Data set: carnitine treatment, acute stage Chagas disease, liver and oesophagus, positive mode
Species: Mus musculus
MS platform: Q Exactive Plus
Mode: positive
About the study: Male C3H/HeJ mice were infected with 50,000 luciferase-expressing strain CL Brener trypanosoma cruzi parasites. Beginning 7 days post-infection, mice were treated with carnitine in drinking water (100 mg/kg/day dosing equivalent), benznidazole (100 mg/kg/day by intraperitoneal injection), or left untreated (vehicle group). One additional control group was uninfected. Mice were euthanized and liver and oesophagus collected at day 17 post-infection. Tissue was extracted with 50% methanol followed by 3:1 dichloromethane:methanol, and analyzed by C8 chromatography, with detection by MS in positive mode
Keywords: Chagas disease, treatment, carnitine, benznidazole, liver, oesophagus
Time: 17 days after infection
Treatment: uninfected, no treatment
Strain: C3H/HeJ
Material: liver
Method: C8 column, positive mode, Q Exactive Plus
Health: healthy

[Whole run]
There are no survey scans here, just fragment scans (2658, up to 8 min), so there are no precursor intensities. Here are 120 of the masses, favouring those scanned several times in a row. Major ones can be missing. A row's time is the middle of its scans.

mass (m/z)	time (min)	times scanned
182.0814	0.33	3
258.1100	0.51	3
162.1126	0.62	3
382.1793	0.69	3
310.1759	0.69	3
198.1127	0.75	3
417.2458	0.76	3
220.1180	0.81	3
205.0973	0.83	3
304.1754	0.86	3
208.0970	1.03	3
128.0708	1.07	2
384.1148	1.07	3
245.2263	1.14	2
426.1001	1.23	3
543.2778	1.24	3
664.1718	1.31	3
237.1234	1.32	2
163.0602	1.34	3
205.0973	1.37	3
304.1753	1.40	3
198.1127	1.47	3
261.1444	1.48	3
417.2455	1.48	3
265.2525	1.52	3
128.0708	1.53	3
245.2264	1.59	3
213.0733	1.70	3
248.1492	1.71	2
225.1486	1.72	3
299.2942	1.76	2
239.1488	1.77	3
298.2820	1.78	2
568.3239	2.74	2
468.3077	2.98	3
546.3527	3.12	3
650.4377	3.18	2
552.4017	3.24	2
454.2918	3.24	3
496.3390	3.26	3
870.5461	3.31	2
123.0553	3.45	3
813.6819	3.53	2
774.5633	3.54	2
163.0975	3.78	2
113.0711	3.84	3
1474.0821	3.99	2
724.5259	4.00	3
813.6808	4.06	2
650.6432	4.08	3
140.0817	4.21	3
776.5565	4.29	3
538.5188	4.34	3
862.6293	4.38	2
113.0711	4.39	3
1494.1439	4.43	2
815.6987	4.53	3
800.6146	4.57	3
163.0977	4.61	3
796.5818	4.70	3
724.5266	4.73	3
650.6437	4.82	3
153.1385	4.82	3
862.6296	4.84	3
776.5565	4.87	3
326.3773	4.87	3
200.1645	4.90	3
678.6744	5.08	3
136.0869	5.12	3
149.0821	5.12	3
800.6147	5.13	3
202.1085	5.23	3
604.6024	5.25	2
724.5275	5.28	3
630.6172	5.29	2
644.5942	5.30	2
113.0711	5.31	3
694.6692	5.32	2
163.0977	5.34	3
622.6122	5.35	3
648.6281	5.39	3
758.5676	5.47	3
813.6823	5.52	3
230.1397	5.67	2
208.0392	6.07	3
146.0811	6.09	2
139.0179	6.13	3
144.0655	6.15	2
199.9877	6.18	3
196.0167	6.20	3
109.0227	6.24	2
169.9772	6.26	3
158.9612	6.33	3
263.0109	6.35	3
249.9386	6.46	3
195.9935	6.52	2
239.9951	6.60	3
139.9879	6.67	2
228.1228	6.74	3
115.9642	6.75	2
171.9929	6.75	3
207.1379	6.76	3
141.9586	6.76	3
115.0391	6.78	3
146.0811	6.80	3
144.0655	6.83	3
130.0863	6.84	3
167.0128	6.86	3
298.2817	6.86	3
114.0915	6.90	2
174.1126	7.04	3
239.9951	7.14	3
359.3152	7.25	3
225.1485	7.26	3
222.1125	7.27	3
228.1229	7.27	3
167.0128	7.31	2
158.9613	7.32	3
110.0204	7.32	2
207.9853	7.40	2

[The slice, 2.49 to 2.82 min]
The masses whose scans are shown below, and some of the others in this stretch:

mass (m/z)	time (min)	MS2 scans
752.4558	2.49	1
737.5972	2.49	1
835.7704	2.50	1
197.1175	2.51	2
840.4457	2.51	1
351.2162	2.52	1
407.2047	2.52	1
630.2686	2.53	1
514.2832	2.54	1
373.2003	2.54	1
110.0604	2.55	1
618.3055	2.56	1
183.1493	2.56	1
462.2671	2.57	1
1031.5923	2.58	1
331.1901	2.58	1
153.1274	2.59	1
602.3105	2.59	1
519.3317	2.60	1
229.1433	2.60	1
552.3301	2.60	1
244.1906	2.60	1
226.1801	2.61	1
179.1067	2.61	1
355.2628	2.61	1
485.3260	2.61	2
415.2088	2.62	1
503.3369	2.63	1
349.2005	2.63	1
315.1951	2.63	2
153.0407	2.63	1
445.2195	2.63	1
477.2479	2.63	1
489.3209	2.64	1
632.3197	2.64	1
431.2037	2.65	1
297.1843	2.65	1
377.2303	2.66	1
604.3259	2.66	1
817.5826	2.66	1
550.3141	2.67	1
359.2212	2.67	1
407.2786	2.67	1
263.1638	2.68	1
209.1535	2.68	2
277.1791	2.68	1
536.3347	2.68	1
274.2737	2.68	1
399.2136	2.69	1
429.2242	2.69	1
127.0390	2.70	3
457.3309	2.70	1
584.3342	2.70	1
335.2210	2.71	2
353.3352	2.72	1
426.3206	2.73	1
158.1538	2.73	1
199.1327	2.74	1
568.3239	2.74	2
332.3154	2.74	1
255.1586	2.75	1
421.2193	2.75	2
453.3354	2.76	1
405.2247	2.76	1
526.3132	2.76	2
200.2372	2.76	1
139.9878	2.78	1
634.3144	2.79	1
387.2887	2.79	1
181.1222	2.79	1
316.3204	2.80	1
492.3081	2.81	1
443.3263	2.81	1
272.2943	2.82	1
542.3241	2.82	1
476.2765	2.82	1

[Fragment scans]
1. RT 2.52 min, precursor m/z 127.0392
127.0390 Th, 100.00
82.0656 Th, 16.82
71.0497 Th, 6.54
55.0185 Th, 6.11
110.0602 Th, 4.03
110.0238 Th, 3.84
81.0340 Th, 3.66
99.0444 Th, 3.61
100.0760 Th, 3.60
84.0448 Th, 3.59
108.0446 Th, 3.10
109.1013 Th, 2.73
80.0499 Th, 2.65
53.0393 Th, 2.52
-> Ion formula C6H7O3+; adduct and structure open.

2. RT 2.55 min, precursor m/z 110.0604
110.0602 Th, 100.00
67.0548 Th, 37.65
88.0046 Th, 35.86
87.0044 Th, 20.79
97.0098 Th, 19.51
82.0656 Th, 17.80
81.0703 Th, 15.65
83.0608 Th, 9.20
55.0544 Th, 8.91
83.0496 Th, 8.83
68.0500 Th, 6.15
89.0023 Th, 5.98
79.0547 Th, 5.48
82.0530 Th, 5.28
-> Ion formula C6H8NO+; adduct and structure open. A better scan would help confirm this.

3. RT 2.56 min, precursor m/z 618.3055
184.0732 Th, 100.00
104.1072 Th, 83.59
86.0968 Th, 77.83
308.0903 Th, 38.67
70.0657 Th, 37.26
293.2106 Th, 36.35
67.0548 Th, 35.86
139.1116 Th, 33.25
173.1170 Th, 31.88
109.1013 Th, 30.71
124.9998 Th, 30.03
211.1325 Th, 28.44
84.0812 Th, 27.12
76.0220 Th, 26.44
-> Low-mass fragments fit 109.1013 C8H13+, 104.1072 C5H14NO+, 86.0968 C5H12N+, 84.0812 C5H10N+, 70.0657 C4H8N+, 67.0548 C5H7+. Often a marker: 104.1072 (choline), 84.0812 (lysine or pipecolate immonium), 70.0657 (proline immonium); isomers are possible. Formula: undetermined. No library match.

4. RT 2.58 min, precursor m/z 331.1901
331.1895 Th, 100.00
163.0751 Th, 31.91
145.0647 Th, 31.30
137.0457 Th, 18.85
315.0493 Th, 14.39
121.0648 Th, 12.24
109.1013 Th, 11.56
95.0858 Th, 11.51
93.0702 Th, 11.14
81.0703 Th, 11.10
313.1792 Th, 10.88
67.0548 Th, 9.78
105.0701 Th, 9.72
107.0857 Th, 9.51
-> Ion formula C20H27O4+; adduct and structure open.
Peak formulas, by exact mass:
331.1895 precursor
313.1792 C20H25O3+
163.0751 C10H11O2+
145.0647 C10H9O+
121.0648 C8H9O+
109.1013 C8H13+
107.0857 C8H11+
105.0701 C8H9+
95.0858 C7H11+
93.0702 C7H9+
81.0703 C6H9+
67.0548 C5H7+

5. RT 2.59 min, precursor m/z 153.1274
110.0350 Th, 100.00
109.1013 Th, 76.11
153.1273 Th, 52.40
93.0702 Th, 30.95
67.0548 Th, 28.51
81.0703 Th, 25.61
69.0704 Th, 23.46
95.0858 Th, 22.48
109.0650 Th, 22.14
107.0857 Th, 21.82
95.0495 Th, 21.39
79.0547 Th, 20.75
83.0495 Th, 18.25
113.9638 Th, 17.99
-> Ion formula C10H17O+; adduct and structure open.
Peak formulas, by exact mass:
153.1273 precursor
109.1013 C8H13+
109.0650 C7H9O+
107.0857 C8H11+
95.0858 C7H11+
95.0495 C6H7O+
93.0702 C7H9+
83.0495 C5H7O+
81.0703 C6H9+
79.0547 C6H7+
69.0704 C5H9+
67.0548 C5H7+

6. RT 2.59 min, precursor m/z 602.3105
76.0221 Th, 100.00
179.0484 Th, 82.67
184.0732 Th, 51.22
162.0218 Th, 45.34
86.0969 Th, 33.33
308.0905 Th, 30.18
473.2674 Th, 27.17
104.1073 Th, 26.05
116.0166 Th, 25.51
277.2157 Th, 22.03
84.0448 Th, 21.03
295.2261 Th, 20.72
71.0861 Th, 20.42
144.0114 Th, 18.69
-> Mass differences fit C5H7NO3 to 473.2674. Low-mass fragments fit 104.1073 C5H14NO+, 86.0969 C5H12N+, 84.0448 C4H6NO+, 71.0861 C5H11+. Often a marker: 104.1073 (choline), 84.0448 (glutamate or glutamine fragment); isomers are possible. Formula: undetermined. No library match.

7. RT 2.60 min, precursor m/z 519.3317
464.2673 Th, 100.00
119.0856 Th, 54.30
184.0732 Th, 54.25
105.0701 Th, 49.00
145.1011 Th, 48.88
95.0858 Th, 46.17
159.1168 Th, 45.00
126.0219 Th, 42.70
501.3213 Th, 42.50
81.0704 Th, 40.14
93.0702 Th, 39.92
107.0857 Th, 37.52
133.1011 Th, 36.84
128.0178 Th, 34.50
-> Mass differences fit H2O to 501.3213. Low-mass fragments fit 159.1168 C12H15+, 145.1011 C11H13+, 133.1011 C10H13+, 119.0856 C9H11+, 107.0857 C8H11+, 105.0701 C8H9+, 95.0858 C7H11+, 93.0702 C7H9+, 81.0704 C6H9+. Formula: undetermined. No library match.

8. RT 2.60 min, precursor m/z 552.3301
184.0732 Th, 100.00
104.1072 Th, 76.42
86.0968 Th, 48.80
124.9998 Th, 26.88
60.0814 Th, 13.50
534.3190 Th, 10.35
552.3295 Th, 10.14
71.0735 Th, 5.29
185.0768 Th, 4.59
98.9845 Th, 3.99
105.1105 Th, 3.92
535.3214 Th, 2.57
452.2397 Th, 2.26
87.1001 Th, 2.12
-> A weak lead: LPC 18:2;O2, C26H50NO9P, [M+H]+.
Peak formulas, by exact mass:
552.3295 precursor
534.3190 C26H49NO8P+
184.0732 C5H15NO4P+
124.9998 C2H6O4P+
104.1072 C5H14NO+
86.0968 C5H12N+
60.0814 C3H10N+

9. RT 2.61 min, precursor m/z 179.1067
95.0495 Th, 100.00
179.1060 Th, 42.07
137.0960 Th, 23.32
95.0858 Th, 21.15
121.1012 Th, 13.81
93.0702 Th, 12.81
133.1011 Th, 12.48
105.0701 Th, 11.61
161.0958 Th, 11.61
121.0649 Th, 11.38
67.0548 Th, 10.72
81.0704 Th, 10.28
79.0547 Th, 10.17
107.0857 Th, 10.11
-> Ion formula C11H15O2+; adduct and structure open.
Peak formulas, by exact mass:
179.1060 precursor
161.0958 C11H13O+
137.0960 C9H13O+
133.1011 C10H13+
121.1012 C9H13+
121.0649 C8H9O+
107.0857 C8H11+
105.0701 C8H9+
95.0858 C7H11+
95.0495 C6H7O+
93.0702 C7H9+
81.0704 C6H9+
79.0547 C6H7+
67.0548 C5H7+

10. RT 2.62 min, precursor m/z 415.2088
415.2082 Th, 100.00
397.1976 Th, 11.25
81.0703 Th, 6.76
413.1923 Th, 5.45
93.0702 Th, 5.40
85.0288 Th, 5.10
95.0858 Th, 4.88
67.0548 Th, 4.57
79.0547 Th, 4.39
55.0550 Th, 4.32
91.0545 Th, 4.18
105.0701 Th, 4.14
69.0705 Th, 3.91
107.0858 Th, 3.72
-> Low-mass fragments fit 107.0858 C8H11+, 105.0701 C8H9+, 95.0858 C7H11+, 93.0702 C7H9+, 91.0545 C7H7+, 85.0288 C4H5O2+, 81.0703 C6H9+, 79.0547 C6H7+, 69.0705 C5H9+, 67.0548 C5H7+, 55.0550 C4H7+. Often a marker: 91.0545 (benzyl or tropylium); isomers are possible. Formula: undetermined. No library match.

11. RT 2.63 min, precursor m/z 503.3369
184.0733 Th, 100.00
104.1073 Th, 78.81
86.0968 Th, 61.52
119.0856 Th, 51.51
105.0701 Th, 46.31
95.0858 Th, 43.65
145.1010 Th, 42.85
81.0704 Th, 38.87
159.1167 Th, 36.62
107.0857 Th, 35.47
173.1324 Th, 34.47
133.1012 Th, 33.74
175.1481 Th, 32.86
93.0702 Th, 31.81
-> Low-mass fragments fit 173.1324 C13H17+, 159.1167 C12H15+, 145.1010 C11H13+, 133.1012 C10H13+, 119.0856 C9H11+, 107.0857 C8H11+, 105.0701 C8H9+, 104.1073 C5H14NO+, 95.0858 C7H11+, 93.0702 C7H9+, 86.0968 C5H12N+, 81.0704 C6H9+. Often a marker: 104.1073 (choline); isomers are possible. Formula: undetermined. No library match.

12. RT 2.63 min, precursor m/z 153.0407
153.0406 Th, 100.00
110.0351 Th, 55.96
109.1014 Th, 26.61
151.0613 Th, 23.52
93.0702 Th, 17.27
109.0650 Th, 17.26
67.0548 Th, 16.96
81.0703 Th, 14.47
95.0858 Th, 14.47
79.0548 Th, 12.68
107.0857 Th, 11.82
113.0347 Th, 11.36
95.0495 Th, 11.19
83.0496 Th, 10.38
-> Best ion formula, uncertain: C5H5N4O2+. A better scan would help confirm this.

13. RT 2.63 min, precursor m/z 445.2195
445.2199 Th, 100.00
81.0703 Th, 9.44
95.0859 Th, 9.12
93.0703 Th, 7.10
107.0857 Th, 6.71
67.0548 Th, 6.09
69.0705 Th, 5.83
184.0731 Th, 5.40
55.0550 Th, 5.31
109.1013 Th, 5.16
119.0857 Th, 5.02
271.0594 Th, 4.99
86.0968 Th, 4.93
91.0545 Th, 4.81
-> Low-mass fragments fit 119.0857 C9H11+, 109.1013 C8H13+, 107.0857 C8H11+, 95.0859 C7H11+, 93.0703 C7H9+, 91.0545 C7H7+, 86.0968 C5H12N+, 81.0703 C6H9+, 69.0705 C5H9+, 67.0548 C5H7+, 55.0550 C4H7+. Often a marker: 91.0545 (benzyl or tropylium); isomers are possible. Formula: undetermined. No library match.

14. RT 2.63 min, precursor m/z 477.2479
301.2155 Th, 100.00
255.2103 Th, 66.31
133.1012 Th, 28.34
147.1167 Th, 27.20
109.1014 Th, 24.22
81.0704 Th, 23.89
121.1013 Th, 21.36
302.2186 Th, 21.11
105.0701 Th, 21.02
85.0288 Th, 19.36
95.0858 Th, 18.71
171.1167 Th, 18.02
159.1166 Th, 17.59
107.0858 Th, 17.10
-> Ion formula C26H37O8+; adduct and structure open.
Peak formulas, by exact mass:
301.2155 C20H29O2+
255.2103 C19H27+
171.1167 C13H15+
159.1166 C12H15+
147.1167 C11H15+
133.1012 C10H13+
121.1013 C9H13+
109.1014 C8H13+
107.0858 C8H11+
105.0701 C8H9+
95.0858 C7H11+
85.0288 C4H5O2+
81.0704 C6H9+

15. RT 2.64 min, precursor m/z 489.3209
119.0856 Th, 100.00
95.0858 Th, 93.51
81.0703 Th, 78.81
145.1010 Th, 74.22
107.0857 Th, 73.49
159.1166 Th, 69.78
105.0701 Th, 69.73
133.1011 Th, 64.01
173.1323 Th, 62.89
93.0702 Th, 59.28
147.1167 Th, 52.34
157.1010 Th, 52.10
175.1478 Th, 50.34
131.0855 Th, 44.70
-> The ion is best explained as C29H45O6+.
Peak formulas, by exact mass:
175.1478 C13H19+
173.1323 C13H17+
159.1166 C12H15+
157.1010 C12H13+
147.1167 C11H15+
145.1010 C11H13+
133.1011 C10H13+
131.0855 C10H11+
119.0856 C9H11+
107.0857 C8H11+
105.0701 C8H9+
95.0858 C7H11+
93.0702 C7H9+
81.0703 C6H9+

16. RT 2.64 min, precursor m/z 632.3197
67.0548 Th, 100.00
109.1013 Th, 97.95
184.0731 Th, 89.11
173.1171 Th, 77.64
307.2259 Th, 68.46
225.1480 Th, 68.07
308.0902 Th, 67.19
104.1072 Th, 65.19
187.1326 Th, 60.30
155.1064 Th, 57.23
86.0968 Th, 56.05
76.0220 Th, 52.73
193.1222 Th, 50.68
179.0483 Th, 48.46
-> Low-mass fragments fit 109.1013 C8H13+, 104.1072 C5H14NO+, 86.0968 C5H12N+, 67.0548 C5H7+. Often a marker: 104.1072 (choline); isomers are possible. Ranked ion formulas (unconfirmed): C37H46NO8+ 0.21. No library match.

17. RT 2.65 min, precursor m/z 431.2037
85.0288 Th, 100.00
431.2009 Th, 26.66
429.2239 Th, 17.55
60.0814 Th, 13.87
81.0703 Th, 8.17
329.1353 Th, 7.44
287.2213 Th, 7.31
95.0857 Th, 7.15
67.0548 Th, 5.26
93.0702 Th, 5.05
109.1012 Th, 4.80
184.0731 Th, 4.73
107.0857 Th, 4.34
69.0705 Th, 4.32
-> Low-mass fragments fit 95.0857 C7H11+, 93.0702 C7H9+, 85.0288 C4H5O2+, 81.0703 C6H9+, 67.0548 C5H7+, 60.0814 C3H10N+. Often a marker: 85.0288 (the acylcarnitine marker); isomers are possible. Formula: undetermined. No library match.

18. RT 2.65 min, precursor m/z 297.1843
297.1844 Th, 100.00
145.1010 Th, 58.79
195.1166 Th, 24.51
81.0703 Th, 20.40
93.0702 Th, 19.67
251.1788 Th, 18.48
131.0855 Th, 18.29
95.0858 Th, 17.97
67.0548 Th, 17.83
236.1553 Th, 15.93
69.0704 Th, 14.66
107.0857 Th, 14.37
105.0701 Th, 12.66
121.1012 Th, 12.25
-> Ion formula C20H25O2+; adduct and structure open.
Peak formulas, by exact mass:
297.1844 precursor
251.1788 C19H23+
236.1553 C18H20+•
195.1166 C15H15+
145.1010 C11H13+
131.0855 C10H11+
121.1012 C9H13+
107.0857 C8H11+
105.0701 C8H9+
95.0858 C7H11+
93.0702 C7H9+
81.0703 C6H9+
69.0704 C5H9+
67.0548 C5H7+

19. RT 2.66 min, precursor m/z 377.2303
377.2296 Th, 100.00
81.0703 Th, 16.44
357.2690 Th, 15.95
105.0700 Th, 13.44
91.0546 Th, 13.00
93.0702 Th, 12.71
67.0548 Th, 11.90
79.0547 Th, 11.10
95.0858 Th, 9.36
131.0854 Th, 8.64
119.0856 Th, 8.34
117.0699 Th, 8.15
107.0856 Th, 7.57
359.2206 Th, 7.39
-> Likely formula C20H34O5 ([M+Na]+, ion C20H34NaO5+).
Peak formulas, by exact mass:
377.2296 precursor
359.2206 C20H32NaO4+
131.0854 C10H11+
119.0856 C9H11+
117.0699 C9H9+
107.0856 C8H11+
105.0700 C8H9+
95.0858 C7H11+
93.0702 C7H9+
91.0546 C7H7+
81.0703 C6H9+
79.0547 C6H7+
67.0548 C5H7+

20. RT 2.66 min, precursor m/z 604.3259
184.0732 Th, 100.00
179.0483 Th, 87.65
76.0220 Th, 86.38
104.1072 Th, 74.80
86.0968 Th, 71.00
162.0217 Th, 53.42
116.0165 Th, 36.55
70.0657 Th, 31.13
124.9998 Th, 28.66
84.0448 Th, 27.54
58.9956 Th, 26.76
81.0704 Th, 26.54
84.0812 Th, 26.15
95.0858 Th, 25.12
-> Low-mass fragments fit 104.1072 C5H14NO+, 95.0858 C7H11+, 86.0968 C5H12N+, 84.0812 C5H10N+, 84.0448 C4H6NO+, 81.0704 C6H9+, 70.0657 C4H8N+. Often a marker: 104.1072 (choline), 84.0812 (lysine or pipecolate immonium), 84.0448 (glutamate or glutamine fragment); isomers are possible. Formula: undetermined. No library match.

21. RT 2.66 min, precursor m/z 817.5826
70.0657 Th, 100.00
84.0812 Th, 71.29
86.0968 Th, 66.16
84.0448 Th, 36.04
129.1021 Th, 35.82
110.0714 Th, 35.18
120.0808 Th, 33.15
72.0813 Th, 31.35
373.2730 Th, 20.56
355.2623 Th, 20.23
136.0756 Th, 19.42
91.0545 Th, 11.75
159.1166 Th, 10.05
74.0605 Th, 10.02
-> Low-mass fragments fit 159.1166 C12H15+, 120.0808 C8H10N+, 110.0714 C5H8N3+, 91.0545 C7H7+, 86.0968 C5H12N+, 84.0812 C5H10N+, 84.0448 C4H6NO+, 74.0605 C3H8NO+, 72.0813 C4H10N+, 70.0657 C4H8N+. Often a marker: 120.0808 (phenylalanine immonium), 110.0714 (histidine immonium), 84.0812 (lysine or pipecolate immonium); isomers are possible. Formula: undetermined. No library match.

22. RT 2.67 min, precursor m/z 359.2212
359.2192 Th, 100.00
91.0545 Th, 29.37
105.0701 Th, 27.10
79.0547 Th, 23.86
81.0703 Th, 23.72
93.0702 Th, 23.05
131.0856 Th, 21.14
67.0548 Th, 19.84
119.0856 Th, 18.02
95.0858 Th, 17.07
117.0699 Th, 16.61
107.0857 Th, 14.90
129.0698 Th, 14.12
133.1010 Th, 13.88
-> Low-mass fragments fit 133.1010 C10H13+, 131.0856 C10H11+, 129.0698 C10H9+, 119.0856 C9H11+, 117.0699 C9H9+, 107.0857 C8H11+, 105.0701 C8H9+, 95.0858 C7H11+, 93.0702 C7H9+, 91.0545 C7H7+, 81.0703 C6H9+, 79.0547 C6H7+, 67.0548 C5H7+. Often a marker: 91.0545 (benzyl or tropylium); isomers are possible. Formula: undetermined. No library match.

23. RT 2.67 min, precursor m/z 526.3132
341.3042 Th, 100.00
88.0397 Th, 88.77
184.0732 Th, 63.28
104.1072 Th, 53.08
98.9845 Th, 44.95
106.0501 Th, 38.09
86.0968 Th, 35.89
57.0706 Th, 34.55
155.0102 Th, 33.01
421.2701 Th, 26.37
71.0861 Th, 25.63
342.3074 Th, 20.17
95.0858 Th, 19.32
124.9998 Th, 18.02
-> A weak lead: LPS 18:0, C24H48NO9P, [M+H]+.
Peak formulas, by exact mass:
421.2701 C21H42O6P+
341.3042 C21H41O3+
184.0732 C5H15NO4P+
155.0102 C3H8O5P+
124.9998 C2H6O4P+
106.0501 C3H8NO3+
104.1072 C5H14NO+
98.9845 H4O4P+
95.0858 C7H11+
88.0397 C3H6NO2+
86.0968 C5H12N+
71.0861 C5H11+
57.0706 C4H9+

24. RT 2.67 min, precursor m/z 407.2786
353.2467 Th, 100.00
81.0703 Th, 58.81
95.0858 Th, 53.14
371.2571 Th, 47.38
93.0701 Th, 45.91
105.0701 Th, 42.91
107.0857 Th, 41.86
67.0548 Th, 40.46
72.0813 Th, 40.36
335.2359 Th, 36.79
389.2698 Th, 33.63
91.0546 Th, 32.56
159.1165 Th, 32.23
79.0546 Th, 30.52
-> Mass differences fit H2O to 389.2698, 3 H2O to 353.2467. Low-mass fragments fit 159.1165 C12H15+, 107.0857 C8H11+, 105.0701 C8H9+, 95.0858 C7H11+, 93.0701 C7H9+, 91.0546 C7H7+, 81.0703 C6H9+, 79.0546 C6H7+, 72.0813 C4H10N+, 67.0548 C5H7+. Often a marker: 91.0546 (benzyl or tropylium); isomers are possible. Formula: undetermined. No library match.

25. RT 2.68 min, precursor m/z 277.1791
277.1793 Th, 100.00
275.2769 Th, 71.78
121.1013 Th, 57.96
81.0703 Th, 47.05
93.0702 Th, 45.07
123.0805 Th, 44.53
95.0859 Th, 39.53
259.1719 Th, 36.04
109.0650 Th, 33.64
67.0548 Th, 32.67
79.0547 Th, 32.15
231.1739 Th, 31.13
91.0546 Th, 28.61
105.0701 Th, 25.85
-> Mass differences fit CH2O2 to 231.1739. Low-mass fragments fit 121.1013 C9H13+, 109.0650 C7H9O+, 105.0701 C8H9+, 95.0859 C7H11+, 93.0702 C7H9+, 91.0546 C7H7+, 81.0703 C6H9+, 79.0547 C6H7+, 67.0548 C5H7+. Often a marker: 91.0546 (benzyl or tropylium); isomers are possible. Formula: undetermined. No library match.

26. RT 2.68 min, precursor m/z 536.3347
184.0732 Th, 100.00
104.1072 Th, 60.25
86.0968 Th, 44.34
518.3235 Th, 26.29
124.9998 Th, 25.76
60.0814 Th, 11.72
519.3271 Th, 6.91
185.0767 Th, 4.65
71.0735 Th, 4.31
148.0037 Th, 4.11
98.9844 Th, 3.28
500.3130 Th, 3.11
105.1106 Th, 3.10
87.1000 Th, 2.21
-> A weak lead: LPC 18:2;O, C26H50NO8P, [M+H]+.
Peak formulas, by exact mass:
518.3235 C26H49NO7P+
184.0732 C5H15NO4P+
124.9998 C2H6O4P+
104.1072 C5H14NO+
86.0968 C5H12N+
60.0814 C3H10N+

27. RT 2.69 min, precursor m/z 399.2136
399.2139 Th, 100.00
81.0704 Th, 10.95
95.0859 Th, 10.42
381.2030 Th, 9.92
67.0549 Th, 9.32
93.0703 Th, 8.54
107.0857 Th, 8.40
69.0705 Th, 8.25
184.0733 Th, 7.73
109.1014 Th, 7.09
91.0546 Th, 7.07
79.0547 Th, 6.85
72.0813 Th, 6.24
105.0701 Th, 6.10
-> Elutes with scan 19, and together they fit one molecule, C20H34O5, as [M+Na]+ there and [M+2Na-H]+ here. Going by this scan only: Mass differences fit H2O to 381.2030. Low-mass fragments fit 109.1014 C8H13+, 107.0857 C8H11+, 105.0701 C8H9+, 95.0859 C7H11+, 93.0703 C7H9+, 91.0546 C7H7+, 81.0704 C6H9+, 79.0547 C6H7+, 72.0813 C4H10N+, 69.0705 C5H9+, 67.0549 C5H7+. Often a marker: 91.0546 (benzyl or tropylium); isomers are possible. Ranked ion formulas (unconfirmed): C19H31N2O7+ 0.27. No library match.

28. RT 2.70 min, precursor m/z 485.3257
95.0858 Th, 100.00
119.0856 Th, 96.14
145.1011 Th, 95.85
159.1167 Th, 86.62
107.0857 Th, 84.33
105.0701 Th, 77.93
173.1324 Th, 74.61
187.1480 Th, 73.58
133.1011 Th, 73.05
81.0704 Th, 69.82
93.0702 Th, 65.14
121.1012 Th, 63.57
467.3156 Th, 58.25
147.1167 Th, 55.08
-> Level 3: related to the [M+H-H2O]+ ion of Asiatic Acid, CC1CCC2(C(=O)O)CCC3(C)C(=CCC4C5(C)CC(O)C(O)C(C)(CO)C5CCC43C)C2C1C, with +O -H2 (+13.9793 Da). That gives C30H45O5+. Suggests CH2 oxidized to a carbonyl.
Peak formulas, by exact mass:
467.3156 C30H43O4+
187.1480 C14H19+
173.1324 C13H17+
159.1167 C12H15+
147.1167 C11H15+
145.1011 C11H13+
133.1011 C10H13+
121.1012 C9H13+
119.0856 C9H11+
107.0857 C8H11+
105.0701 C8H9+
95.0858 C7H11+
93.0702 C7H9+
81.0704 C6H9+

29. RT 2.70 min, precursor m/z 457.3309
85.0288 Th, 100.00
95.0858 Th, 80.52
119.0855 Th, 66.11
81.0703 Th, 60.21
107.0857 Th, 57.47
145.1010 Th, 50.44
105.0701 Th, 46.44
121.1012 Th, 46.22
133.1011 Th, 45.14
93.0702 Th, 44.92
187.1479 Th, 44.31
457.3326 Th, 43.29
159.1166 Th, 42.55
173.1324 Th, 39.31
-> Low-mass fragments fit 173.1324 C13H17+, 159.1166 C12H15+, 145.1010 C11H13+, 133.1011 C10H13+, 121.1012 C9H13+, 119.0855 C9H11+, 107.0857 C8H11+, 105.0701 C8H9+, 95.0858 C7H11+, 93.0702 C7H9+, 85.0288 C4H5O2+, 81.0703 C6H9+. Formula: undetermined. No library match.

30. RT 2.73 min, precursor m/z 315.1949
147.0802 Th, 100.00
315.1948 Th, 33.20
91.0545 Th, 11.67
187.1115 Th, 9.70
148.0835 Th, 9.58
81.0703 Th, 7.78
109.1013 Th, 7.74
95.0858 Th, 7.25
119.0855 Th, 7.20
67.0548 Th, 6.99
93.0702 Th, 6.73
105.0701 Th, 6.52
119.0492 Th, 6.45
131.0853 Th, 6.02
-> Ion formula C20H27O3+; adduct and structure open.
Peak formulas, by exact mass:
315.1948 precursor
187.1115 C13H15O+
147.0802 C10H11O+
131.0853 C10H11+
119.0855 C9H11+
119.0492 C8H7O+
109.1013 C8H13+
105.0701 C8H9+
95.0858 C7H11+
93.0702 C7H9+
91.0545 C7H7+
81.0703 C6H9+
67.0548 C5H7+

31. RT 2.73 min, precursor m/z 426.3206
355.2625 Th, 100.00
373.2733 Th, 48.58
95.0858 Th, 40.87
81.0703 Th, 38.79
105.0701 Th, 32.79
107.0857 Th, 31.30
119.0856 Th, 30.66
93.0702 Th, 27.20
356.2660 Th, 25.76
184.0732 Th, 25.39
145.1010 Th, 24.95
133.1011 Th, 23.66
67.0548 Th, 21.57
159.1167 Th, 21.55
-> Ion formula C24H44NO5+; adduct and structure open.
Peak formulas, by exact mass:
373.2733 C24H37O3+
355.2625 C24H35O2+
159.1167 C12H15+
145.1010 C11H13+
133.1011 C10H13+
119.0856 C9H11+
107.0857 C8H11+
105.0701 C8H9+
95.0858 C7H11+
93.0702 C7H9+
81.0703 C6H9+
67.0548 C5H7+

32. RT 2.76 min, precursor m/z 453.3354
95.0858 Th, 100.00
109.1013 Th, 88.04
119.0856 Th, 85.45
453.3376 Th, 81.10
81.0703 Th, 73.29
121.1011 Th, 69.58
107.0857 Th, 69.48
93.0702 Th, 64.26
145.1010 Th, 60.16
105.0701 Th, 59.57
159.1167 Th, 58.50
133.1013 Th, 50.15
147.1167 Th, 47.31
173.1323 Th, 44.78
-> Precursor ion composition C30H45O3+; no structure assigned.
Peak formulas, by exact mass:
453.3376 precursor
173.1323 C13H17+
159.1167 C12H15+
147.1167 C11H15+
145.1010 C11H13+
133.1013 C10H13+
121.1011 C9H13+
119.0856 C9H11+
109.1013 C8H13+
107.0857 C8H11+
105.0701 C8H9+
95.0858 C7H11+
93.0702 C7H9+
81.0703 C6H9+

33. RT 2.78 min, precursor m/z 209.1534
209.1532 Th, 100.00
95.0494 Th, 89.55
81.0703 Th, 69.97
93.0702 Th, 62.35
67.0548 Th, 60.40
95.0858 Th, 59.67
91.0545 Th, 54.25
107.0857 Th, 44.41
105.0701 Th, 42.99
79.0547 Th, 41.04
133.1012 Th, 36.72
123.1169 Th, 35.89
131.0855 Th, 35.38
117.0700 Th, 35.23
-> Level 4: C13H21O2+.
Peak formulas, by exact mass:
209.1532 precursor
133.1012 C10H13+
131.0855 C10H11+
123.1169 C9H15+
107.0857 C8H11+
105.0701 C8H9+
95.0858 C7H11+
95.0494 C6H7O+
93.0702 C7H9+
91.0545 C7H7+
81.0703 C6H9+
79.0547 C6H7+
67.0548 C5H7+

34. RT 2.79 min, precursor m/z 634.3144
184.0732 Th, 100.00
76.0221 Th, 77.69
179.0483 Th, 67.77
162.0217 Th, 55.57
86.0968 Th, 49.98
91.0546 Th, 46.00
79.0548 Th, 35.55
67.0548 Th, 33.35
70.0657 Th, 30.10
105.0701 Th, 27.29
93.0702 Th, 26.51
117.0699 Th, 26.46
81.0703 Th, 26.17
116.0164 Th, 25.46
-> Low-mass fragments fit 117.0699 C9H9+, 105.0701 C8H9+, 93.0702 C7H9+, 91.0546 C7H7+, 86.0968 C5H12N+, 81.0703 C6H9+, 79.0548 C6H7+, 70.0657 C4H8N+, 67.0548 C5H7+. Often a marker: 91.0546 (benzyl or tropylium), 70.0657 (proline immonium); isomers are possible. Formula: undetermined. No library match.

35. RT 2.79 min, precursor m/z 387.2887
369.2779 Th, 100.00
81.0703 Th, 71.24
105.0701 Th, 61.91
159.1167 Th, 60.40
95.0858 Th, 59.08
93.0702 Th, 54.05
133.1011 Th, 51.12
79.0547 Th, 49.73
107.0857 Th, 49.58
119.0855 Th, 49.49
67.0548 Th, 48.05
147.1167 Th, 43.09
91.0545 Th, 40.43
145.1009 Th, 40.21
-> Ion formula C25H39O3+; adduct and structure open. Likely class: Steroids and steroid derivatives.
Peak formulas, by exact mass:
369.2779 C25H37O2+
159.1167 C12H15+
147.1167 C11H15+
145.1009 C11H13+
133.1011 C10H13+
119.0855 C9H11+
107.0857 C8H11+
105.0701 C8H9+
95.0858 C7H11+
93.0702 C7H9+
91.0545 C7H7+
81.0703 C6H9+
79.0547 C6H7+
67.0548 C5H7+

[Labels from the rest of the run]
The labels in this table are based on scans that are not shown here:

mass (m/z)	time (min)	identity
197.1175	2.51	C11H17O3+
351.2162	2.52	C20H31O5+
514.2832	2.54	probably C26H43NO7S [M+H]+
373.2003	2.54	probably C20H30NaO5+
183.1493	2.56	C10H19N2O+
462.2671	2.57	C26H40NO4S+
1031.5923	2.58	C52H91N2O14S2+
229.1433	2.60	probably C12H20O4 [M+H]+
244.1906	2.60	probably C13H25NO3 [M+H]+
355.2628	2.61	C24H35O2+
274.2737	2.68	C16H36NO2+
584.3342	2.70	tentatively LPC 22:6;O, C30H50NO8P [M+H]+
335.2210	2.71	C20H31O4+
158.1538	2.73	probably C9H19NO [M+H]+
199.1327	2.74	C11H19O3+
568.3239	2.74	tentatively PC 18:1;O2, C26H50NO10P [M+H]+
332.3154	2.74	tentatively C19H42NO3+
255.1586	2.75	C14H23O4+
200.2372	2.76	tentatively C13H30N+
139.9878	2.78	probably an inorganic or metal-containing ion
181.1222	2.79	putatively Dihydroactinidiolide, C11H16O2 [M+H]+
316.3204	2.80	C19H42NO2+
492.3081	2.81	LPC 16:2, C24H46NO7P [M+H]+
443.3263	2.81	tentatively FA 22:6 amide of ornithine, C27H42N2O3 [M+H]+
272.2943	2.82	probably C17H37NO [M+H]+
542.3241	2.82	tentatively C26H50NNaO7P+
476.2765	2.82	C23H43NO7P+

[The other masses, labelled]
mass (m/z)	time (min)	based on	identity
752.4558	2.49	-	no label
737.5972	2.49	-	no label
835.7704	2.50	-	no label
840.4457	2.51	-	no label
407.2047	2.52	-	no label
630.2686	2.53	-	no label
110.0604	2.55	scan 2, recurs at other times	probably C6H8NO+ (perhaps background, or a peak's tail)
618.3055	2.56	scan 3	no label
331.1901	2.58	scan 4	C20H27O4+
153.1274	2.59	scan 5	C10H17O+
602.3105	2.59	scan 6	no label
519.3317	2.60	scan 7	no label
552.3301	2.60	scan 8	tentatively LPC 18:2;O2, C26H50NO9P [M+H]+
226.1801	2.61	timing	probably [M+H-H2O]+ of the molecule that gives 244.1906 (C13H25NO3)
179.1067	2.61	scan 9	C11H15O2+
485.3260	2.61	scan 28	C30H45O5+
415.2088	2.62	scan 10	no label
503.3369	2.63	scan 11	no label
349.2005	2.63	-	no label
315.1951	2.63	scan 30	C20H27O3+
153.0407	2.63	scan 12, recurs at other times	tentatively C5H5N4O2+ (perhaps background, or a peak's tail)
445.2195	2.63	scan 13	no label
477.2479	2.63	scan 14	C26H37O8+
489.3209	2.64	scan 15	C29H45O6+
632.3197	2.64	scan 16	no label
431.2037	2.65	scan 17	no label
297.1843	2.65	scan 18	C20H25O2+
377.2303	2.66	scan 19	probably C20H34O5 [M+Na]+
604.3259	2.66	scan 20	no label
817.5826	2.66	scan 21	no label
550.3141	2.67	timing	probably [M+H-H2O]+ of the molecule that gives 568.3239 (tentatively PC 18:1;O2)
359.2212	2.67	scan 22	no label
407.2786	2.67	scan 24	no label
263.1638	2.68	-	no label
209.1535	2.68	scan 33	C13H21O2+
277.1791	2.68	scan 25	no label
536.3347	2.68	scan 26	tentatively LPC 18:2;O, C26H50NO8P [M+H]+
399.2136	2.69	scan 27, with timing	probably [M+2Na-H]+ of the molecule that gives 377.2303 (C20H34O5)
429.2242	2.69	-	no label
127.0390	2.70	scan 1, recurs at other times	probably C6H7O3+ (perhaps background, or a peak's tail)
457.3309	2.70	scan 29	no label
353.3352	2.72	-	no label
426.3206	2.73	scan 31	C24H44NO5+
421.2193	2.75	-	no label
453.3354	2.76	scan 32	C30H45O3+
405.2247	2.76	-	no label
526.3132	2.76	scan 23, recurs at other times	tentatively LPS 18:0, C24H48NO9P [M+H]+ (perhaps background, or a peak's tail)
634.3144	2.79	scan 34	no label
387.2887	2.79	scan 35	C25H39O3+

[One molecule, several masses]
- At 2.60 min, 2 masses probably come from one molecule, C13H25NO3: 244.1906 [M+H]+ and 226.1801 [M+H-H2O]+.
- At 2.66 min, 2 masses probably come from one molecule, C20H34O5: 377.2303 [M+Na]+ and 399.2136 [M+2Na-H]+.
- At 2.74 min, 2 masses probably come from one molecule, tentatively PC 18:1;O2 (C26H50NO10P): 568.3239 [M+H]+ and 550.3141 [M+H-H2O]+.